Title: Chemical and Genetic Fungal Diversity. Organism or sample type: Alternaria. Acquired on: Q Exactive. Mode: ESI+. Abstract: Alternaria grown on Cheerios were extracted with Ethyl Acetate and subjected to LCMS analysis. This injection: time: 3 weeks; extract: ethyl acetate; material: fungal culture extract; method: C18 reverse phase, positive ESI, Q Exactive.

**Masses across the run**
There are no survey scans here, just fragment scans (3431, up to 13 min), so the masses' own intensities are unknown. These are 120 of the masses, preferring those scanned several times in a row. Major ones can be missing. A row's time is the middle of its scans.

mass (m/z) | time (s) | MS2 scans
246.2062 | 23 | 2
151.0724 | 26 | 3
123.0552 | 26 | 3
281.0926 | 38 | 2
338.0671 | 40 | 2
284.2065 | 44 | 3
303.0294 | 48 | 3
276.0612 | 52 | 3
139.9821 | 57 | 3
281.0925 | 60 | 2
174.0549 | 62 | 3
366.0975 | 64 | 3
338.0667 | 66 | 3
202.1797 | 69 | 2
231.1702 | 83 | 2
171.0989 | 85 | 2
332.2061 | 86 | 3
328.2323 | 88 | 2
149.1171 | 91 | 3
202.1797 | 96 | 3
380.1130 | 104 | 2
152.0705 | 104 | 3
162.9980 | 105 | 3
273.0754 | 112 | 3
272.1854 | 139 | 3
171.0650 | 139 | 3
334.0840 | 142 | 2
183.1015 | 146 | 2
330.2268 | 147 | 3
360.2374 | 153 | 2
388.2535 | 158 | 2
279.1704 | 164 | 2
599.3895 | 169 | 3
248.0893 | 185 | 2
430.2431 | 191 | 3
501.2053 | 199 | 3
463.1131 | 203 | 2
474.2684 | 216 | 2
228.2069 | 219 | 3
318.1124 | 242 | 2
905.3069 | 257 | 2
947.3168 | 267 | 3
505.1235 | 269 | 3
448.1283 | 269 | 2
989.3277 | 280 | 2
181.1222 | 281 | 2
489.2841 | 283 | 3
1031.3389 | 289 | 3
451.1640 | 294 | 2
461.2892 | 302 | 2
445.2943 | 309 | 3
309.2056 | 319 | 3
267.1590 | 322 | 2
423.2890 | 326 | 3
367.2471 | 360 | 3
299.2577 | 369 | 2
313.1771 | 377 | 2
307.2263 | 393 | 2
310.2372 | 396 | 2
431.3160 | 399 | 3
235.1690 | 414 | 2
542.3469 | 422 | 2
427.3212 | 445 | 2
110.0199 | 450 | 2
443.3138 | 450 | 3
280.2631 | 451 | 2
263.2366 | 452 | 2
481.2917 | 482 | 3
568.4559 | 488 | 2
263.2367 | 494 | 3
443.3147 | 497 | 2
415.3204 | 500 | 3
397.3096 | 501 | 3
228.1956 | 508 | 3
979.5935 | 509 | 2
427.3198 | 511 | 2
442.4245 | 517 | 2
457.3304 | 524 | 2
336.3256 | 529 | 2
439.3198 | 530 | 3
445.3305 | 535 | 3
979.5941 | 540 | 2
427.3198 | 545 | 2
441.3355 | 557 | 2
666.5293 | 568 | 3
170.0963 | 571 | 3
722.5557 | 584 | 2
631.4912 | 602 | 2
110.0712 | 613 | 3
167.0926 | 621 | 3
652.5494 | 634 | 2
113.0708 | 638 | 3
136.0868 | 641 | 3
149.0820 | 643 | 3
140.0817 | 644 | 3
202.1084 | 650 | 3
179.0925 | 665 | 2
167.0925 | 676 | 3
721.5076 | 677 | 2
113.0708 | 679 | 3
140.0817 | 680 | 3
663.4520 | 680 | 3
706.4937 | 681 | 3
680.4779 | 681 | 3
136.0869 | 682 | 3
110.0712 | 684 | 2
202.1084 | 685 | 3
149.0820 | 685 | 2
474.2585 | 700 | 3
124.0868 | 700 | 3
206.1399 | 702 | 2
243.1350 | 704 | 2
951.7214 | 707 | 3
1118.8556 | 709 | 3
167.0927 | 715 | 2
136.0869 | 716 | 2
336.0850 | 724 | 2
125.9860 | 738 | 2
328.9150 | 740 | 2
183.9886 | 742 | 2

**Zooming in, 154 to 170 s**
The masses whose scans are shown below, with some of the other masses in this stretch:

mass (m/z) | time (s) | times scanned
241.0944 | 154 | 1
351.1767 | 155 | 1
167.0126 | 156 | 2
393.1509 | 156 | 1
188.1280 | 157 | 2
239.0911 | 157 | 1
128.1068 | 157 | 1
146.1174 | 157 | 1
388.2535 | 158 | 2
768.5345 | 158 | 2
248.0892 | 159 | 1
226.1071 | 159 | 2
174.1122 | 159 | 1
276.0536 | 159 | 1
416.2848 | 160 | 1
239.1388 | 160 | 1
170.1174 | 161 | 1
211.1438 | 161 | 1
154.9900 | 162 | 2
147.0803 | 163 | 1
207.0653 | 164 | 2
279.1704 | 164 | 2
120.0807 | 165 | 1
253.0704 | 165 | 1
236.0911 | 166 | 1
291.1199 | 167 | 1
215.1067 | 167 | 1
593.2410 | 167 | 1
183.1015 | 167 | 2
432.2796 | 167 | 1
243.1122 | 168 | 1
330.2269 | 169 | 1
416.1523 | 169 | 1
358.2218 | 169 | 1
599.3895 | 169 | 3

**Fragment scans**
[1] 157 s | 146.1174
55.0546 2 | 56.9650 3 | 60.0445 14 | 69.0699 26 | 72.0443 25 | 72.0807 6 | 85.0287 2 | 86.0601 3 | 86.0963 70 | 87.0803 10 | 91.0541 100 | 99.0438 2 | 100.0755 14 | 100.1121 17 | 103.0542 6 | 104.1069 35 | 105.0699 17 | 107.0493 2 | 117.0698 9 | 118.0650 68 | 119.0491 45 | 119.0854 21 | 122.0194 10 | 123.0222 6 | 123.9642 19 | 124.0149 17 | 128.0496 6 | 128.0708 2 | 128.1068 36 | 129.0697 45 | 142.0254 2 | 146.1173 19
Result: Composition C7H16NO2+; not identified further.

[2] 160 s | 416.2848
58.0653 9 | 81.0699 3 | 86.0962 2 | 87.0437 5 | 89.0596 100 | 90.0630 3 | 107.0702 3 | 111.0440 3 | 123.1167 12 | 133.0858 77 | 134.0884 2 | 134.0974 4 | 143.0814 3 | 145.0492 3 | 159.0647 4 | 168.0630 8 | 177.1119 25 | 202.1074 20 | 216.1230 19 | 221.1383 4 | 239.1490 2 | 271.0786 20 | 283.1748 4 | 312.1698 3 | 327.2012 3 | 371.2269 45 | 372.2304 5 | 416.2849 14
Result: Ion formula probably C18H42NO9+. Estimated probability 0.84. Class: Organooxygen compounds.
Peaks: 416.2849 C18H42NO9+ (precursor); 371.2269 C16H35O9+ (loss of C2H7N); 283.1748 C12H27O7+; 216.1230 C10H18NO4+; 202.1074 C9H16NO4+; 177.1119 C8H17O4+; 159.0647 C7H11O4+; 133.0858 C6H13O3+; 89.0596 C4H9O2+; 87.0437 C4H7O2+

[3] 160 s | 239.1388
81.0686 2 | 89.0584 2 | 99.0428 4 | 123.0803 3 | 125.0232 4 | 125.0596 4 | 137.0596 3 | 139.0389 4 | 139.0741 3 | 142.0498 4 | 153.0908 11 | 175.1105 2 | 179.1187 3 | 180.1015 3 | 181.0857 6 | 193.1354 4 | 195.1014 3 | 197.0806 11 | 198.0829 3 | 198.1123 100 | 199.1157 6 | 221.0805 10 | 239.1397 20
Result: Ion formula probably C12H19N2O3+. Estimated probability 0.87.
Peaks: 239.1397 C12H19N2O3+ (precursor); 198.1123 C10H16NO3+ (loss of C2H3N); 181.0857 C10H13O3+ (loss of C2H6N2); 153.0908 C9H13O2+ (loss of C3H6N2O); 142.0498 C6H8NO3+ (loss of C6H11N); 125.0232 C6H5O3+

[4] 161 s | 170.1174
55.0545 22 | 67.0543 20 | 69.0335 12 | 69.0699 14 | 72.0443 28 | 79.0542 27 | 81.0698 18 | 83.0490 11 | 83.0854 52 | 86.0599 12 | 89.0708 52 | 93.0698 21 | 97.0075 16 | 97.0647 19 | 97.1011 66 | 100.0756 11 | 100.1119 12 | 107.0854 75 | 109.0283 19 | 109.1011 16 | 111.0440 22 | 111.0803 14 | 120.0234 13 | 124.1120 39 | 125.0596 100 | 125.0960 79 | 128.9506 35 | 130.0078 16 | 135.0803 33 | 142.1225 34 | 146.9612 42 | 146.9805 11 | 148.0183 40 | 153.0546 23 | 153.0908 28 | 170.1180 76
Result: Composition C9H16NO2+; not identified further. Estimated probability 1.00.
Peaks: 170.1180 C9H16NO2+ (precursor); 153.0908 C9H13O2+ (loss of NH3); 142.1225 C8H16NO+ (loss of CO); 135.0803 C9H11O+ (loss of H2O + NH3); 125.0960 C8H13O+ (loss of CH3NO); 125.0596 C7H9O2+ (loss of C2H7N); 124.1120 C8H14N+ (loss of CH2O2); 111.0803 C7H11O+ (loss of C2H5NO); 111.0440 C6H7O2+ (loss of C3H9N); 109.1011 C8H13+ (loss of CH3NO2); 107.0854 C8H11+ (loss of CH5NO2); 100.1119 C6H14N+ (loss of C3H2O2); 100.0756 C5H10NO+ (loss of C4H6O); 97.1011 C7H13+ (loss of C2H3NO2); 97.0647 C6H9O+ (loss of C3H7NO); 93.0698 C7H9+ (loss of C2H7NO2); 86.0599 C4H8NO+ (loss of C5H8O); 83.0854 C6H11+ (loss of C3H5NO2); 83.0490 C5H7O+ (loss of C4H9NO); 81.0698 C6H9+ (loss of C3H7NO2); 79.0542 C6H7+ (loss of C3H9NO2); 72.0443 C3H6NO+ (loss of C6H10O); 69.0699 C5H9+; 69.0335 C4H5O+; 67.0543 C5H7+; 55.0545 C4H7+

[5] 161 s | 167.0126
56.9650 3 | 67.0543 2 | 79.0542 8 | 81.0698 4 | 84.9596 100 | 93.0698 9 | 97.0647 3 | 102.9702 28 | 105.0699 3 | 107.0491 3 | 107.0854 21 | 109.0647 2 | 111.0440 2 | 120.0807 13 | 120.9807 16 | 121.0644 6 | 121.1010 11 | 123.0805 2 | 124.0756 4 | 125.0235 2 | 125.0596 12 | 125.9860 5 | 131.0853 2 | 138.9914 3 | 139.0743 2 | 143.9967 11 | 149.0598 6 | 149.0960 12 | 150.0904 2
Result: Reads as calcium adduct ion (CaC5H7N2O2+). This scan alone may not settle the call. Estimated probability 0.87.

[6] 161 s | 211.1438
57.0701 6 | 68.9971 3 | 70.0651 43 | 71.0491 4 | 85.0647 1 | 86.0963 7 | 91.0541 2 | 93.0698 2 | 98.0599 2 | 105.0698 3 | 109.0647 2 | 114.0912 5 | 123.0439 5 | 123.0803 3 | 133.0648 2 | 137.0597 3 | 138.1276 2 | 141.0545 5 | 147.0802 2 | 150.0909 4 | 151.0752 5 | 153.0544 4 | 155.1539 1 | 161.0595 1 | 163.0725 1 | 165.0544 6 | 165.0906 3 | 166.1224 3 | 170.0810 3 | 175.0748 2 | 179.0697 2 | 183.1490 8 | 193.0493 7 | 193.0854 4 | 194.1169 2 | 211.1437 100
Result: [M+H]+ of C11H18N2O2; probably Cyclo(proline-leucine), CC(C)CC1NC(=O)C2CCCN2C1=O or a near isomer. Estimated probability 0.78. Class: Carboxylic acids and derivatives.
Peaks: 211.1437 C11H19N2O2+ (precursor); 194.1169 C11H16NO2+ (loss of NH3); 183.1490 C10H19N2O+ (loss of CO); 166.1224 C10H16NO+ (loss of CH3NO); 165.0906 C10H13O2+ (loss of CH6N2); 151.0752 C9H11O2+ (loss of C2H8N2); 150.0909 C9H12NO+ (loss of C2H7NO); 147.0802 C10H11O+; 138.1276 C9H16N+ (loss of C2H3NO2); 137.0597 C8H9O2+ (loss of C3H10N2); 133.0648 C9H9O+; 123.0803 C8H11O+ (loss of C3H8N2O); 123.0439 C7H7O2+ (loss of C4H12N2); 114.0912 C6H12NO+ (loss of C5H7NO); 105.0698 C8H9+; 93.0698 C7H9+; 91.0541 C7H7+; 86.0963 C5H12N+; 71.0491 C4H7O+; 70.0651 C4H8N+; 68.9971 C3HO2+; 57.0701 C4H9+

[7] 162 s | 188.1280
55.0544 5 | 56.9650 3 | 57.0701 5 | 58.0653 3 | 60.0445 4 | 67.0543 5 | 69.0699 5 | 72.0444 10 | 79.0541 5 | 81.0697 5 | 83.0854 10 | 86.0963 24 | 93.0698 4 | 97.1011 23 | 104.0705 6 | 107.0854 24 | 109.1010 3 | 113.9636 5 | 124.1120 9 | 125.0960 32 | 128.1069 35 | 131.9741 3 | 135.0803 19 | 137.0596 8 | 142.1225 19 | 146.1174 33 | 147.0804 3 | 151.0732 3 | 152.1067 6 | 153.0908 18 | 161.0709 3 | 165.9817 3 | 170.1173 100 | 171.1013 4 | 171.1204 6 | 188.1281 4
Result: Likely formula C9H17NO3 ([M+H]+, ion C9H18NO3+). Estimated probability 0.93. Class: Fatty Acyls.
Peaks: 188.1281 C9H18NO3+ (precursor); 171.1013 C9H15O3+ (loss of NH3); 170.1173 C9H16NO2+ (loss of H2O); 153.0908 C9H13O2+ (loss of H2O + NH3); 152.1067 C9H14NO+ (loss of 2 H2O); 146.1174 C7H16NO2+ (loss of C2H2O); 142.1225 C8H16NO+ (loss of CH2O2); 135.0803 C9H11O+ (loss of 2 H2O + NH3); 128.1069 C7H14NO+ (loss of C2H4O2); 125.0960 C8H13O+ (loss of CH5NO2); 124.1120 C8H14N+ (loss of CH2O2 + H2O); 107.0854 C8H11+; 104.0705 C4H10NO2+ (loss of C5H8O); 97.1011 C7H13+ (loss of C2H5NO3); 86.0963 C5H12N+; 83.0854 C6H11+; 81.0697 C6H9+; 79.0541 C6H7+; 72.0444 C3H6NO+; 69.0699 C5H9+; 67.0543 C5H7+; 57.0701 C4H9+; 55.0544 C4H7+
Structure candidates for C9H17NO3 [M+H]+, most likely first: 9-amino-9-oxononanoic acid, NC(=O)CCCCCCCC(=O)O (0.52); 8-amino-7-oxononanoic acid, CC(N)C(=O)CCCCCC(=O)O (0.07); 8-amino-2-methyl-8-oxooctanoic acid, CC(CCCCCC(N)=O)C(=O)O (0.05); something else (0.36)

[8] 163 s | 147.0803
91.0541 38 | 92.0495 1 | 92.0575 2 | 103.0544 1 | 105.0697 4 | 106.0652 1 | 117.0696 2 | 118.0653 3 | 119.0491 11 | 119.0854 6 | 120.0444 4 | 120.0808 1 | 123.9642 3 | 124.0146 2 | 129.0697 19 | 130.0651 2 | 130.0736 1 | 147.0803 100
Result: Composition C10H11O+; not identified further. Estimated probability 1.00. Class: Benzene and substituted derivatives.
Peaks: 147.0803 C10H11O+ (precursor); 129.0697 C10H9+ (loss of H2O); 119.0854 C9H11+ (loss of CO); 119.0491 C8H7O+ (loss of C2H4); 117.0696 C9H9+ (loss of CH2O); 105.0697 C8H9+ (loss of C2H2O); 91.0541 C7H7+ (loss of C3H4O)

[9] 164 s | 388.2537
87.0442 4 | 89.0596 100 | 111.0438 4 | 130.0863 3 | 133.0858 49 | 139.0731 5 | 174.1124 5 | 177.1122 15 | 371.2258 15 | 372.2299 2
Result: [M+NH4]+ of C16H34O9, probably Octaethylene glycol, OCCOCCOCCOCCOCCOCCOCCOCCO. Estimated probability 0.88.
Peaks: 177.1122 C8H17O4+ from *CCOCCOCCOCCO; 174.1124 C8H16NO3+; 133.0858 C6H13O3+ from *CCOCCOCCO; 111.0438 C6H7O2+; 89.0596 C4H9O2+ from *CCOCCO
Structure candidates for C16H34O9 [M+NH4]+, most likely first: Octaethylene glycol, OCCOCCOCCOCCOCCOCCOCCOCCO (0.88); something else (0.12)

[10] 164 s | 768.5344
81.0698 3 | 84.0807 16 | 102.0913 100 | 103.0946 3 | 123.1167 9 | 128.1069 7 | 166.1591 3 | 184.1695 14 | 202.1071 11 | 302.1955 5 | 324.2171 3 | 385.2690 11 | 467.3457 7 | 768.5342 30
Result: Small ions: 128.1069 C7H14NO+, 102.0913 C5H12NO+, 84.0807 C5H10N+. Often a marker: 84.0807 (lysine or pipecolate immonium); isomers are possible.

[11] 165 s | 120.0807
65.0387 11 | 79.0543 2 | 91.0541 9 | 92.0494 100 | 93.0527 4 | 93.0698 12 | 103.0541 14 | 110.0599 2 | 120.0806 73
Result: Composition C8H10N+; not identified further. Estimated probability 1.00.
Peaks: 120.0806 C8H10N+ (precursor); 103.0541 C8H7+ (loss of NH3); 93.0698 C7H9+ (loss of HCN); 92.0494 C6H6N+ (loss of C2H4); 91.0541 C7H7+ (loss of CH3N); 65.0387 C5H5+ (loss of C3H5N)

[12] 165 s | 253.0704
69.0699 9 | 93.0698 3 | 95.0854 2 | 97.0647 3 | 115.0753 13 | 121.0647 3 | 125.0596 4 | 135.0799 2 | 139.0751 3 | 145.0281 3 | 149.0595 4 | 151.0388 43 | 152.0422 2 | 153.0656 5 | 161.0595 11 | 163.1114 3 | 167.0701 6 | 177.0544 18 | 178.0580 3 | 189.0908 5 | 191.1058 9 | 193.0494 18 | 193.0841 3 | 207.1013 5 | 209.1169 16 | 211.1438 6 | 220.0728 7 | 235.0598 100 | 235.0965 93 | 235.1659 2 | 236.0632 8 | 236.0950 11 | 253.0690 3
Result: Likely formula C12H12O6 ([M+H]+, ion C12H13O6+). This scan alone may not settle the call. Estimated probability 0.70.
Peaks: 253.0690 C12H13O6+ (precursor); 235.0598 C12H11O5+ (loss of H2O); 193.0494 C10H9O4+ (loss of C2H4O2); 177.0544 C10H9O3+ (loss of C2H4O3); 167.0701 C9H11O3+ (loss of C3H2O3); 161.0595 C10H9O2+ (loss of C2H4O4); 151.0388 C8H7O3+; 69.0699 C5H9+

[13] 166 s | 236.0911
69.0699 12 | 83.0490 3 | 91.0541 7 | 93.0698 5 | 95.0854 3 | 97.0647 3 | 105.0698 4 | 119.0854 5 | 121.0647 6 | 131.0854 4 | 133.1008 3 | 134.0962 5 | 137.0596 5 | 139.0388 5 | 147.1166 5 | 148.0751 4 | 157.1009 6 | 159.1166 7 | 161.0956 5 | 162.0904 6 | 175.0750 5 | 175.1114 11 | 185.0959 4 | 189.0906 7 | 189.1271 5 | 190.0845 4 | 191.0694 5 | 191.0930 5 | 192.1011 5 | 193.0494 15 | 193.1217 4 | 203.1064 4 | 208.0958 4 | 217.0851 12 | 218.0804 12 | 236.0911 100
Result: Ion formula probably C12H14NO4+. Estimated probability 0.70.
Peaks: 236.0911 C12H14NO4+ (precursor); 218.0804 C12H12NO3+ (loss of H2O); 208.0958 C11H14NO3+ (loss of CO); 193.0494 C10H9O4+ (loss of C2H5N); 192.1011 C11H14NO2+ (loss of CO2); 191.0930 C11H13NO2+•; 191.0694 C11H11O3+ (loss of CH3NO); 175.0750 C11H11O2+ (loss of CH3NO2); 162.0904 C10H12NO+ (loss of C2H2O3); 161.0956 C11H13O+ (loss of CHNO3); 148.0751 C9H10NO+ (loss of C3H4O3); 139.0388 C7H7O3+ (loss of C5H7NO); 137.0596 C8H9O2+ (loss of C4H5NO2); 134.0962 C9H12N+; 133.1008 C10H13+; 131.0854 C10H11+; 121.0647 C8H9O+; 119.0854 C9H11+; 105.0698 C8H9+; 97.0647 C6H9O+; 95.0854 C7H11+; 93.0698 C7H9+; 91.0541 C7H7+; 83.0490 C5H7O+; 69.0699 C5H9+

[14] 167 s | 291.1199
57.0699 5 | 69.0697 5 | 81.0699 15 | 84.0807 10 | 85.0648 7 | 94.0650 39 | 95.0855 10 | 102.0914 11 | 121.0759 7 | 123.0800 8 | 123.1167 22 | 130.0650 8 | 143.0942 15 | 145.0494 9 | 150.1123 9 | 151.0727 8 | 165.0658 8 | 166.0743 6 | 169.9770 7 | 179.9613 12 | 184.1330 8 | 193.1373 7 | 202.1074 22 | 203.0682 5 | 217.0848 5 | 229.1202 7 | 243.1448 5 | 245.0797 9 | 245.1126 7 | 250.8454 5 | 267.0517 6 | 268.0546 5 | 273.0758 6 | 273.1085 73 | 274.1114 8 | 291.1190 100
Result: Neutral losses: H2O to 273.1085. Small ions: 150.1123 C6H16NO3+, 145.0494 C6H9O4+, 130.0650 C9H8N+, 123.0800 C8H11O+, 121.0759 C7H9N2+, 102.0914 C5H12NO+, 95.0855 C7H11+, 94.0650 C6H8N+, 85.0648 C5H9O+, 84.0807 C5H10N+, 81.0699 C6H9+, 69.0697 C5H9+, 57.0699 C4H9+. Tentative formulas, best first: C12H15N6O3+ 0.34.

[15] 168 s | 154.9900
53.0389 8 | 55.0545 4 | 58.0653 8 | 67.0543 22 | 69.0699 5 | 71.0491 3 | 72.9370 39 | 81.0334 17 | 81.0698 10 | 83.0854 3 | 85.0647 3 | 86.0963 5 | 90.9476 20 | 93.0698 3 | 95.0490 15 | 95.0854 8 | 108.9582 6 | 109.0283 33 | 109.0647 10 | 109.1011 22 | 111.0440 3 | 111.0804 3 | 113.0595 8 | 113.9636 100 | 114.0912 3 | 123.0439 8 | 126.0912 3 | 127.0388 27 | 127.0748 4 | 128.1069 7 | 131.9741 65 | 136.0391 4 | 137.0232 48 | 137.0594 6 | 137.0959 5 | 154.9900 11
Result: Reads as iron adduct ion (FeC4H7N2O+). Estimated probability 0.93.

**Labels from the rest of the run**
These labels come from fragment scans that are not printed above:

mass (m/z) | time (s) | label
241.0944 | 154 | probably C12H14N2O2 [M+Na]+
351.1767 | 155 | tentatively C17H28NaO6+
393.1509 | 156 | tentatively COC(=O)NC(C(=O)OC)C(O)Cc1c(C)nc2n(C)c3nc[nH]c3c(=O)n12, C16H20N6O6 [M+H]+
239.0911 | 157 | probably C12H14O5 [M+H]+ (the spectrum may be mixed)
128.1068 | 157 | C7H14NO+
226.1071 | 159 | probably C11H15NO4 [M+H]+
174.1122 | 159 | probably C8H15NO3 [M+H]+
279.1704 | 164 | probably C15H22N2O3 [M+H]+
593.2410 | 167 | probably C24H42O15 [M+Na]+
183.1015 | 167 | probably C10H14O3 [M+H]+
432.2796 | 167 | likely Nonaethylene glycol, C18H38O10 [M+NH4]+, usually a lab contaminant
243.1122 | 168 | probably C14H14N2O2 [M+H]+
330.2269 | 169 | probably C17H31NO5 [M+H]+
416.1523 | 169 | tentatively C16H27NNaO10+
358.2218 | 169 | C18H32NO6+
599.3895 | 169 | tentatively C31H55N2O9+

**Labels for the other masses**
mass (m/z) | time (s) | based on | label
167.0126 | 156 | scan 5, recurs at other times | probably a calcium adduct ion (perhaps background, or a peak's tail)
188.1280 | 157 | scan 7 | probably C9H17NO3 [M+H]+
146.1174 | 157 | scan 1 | probably C7H16NO2+
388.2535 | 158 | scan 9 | likely Octaethylene glycol, C16H34O9 [M+NH4]+, usually a lab contaminant
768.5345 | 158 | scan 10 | unassigned
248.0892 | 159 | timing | probably [M+Na]+ of the molecule that gives 226.1071 (C11H15NO4)
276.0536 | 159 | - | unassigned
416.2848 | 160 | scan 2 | tentatively C18H42NO9+
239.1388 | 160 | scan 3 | tentatively C12H19N2O3+
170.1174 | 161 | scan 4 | C9H16NO2+
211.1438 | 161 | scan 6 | likely Cyclo(proline-leucine) or an isomer, C11H18N2O2 [M+H]+
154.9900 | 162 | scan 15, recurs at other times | probably an iron adduct ion (perhaps background, or a peak's tail)
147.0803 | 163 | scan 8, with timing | probably [M+H-2H2O]+ of the molecule that gives 183.1015 (C10H14O3)
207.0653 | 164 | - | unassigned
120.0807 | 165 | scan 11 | C8H10N+
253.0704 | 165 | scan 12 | probably C12H12O6 [M+H]+
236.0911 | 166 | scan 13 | tentatively C12H14NO4+
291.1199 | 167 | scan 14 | unassigned
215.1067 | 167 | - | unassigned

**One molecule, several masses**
- At 159 s, 2 masses probably come from one molecule, C11H15NO4: 226.1071 [M+H]+ and 248.0892 [M+Na]+.
- At 167 s, 2 masses probably come from one molecule, C10H14O3: 183.1015 [M+H]+ and 147.0803 [M+H-2H2O]+.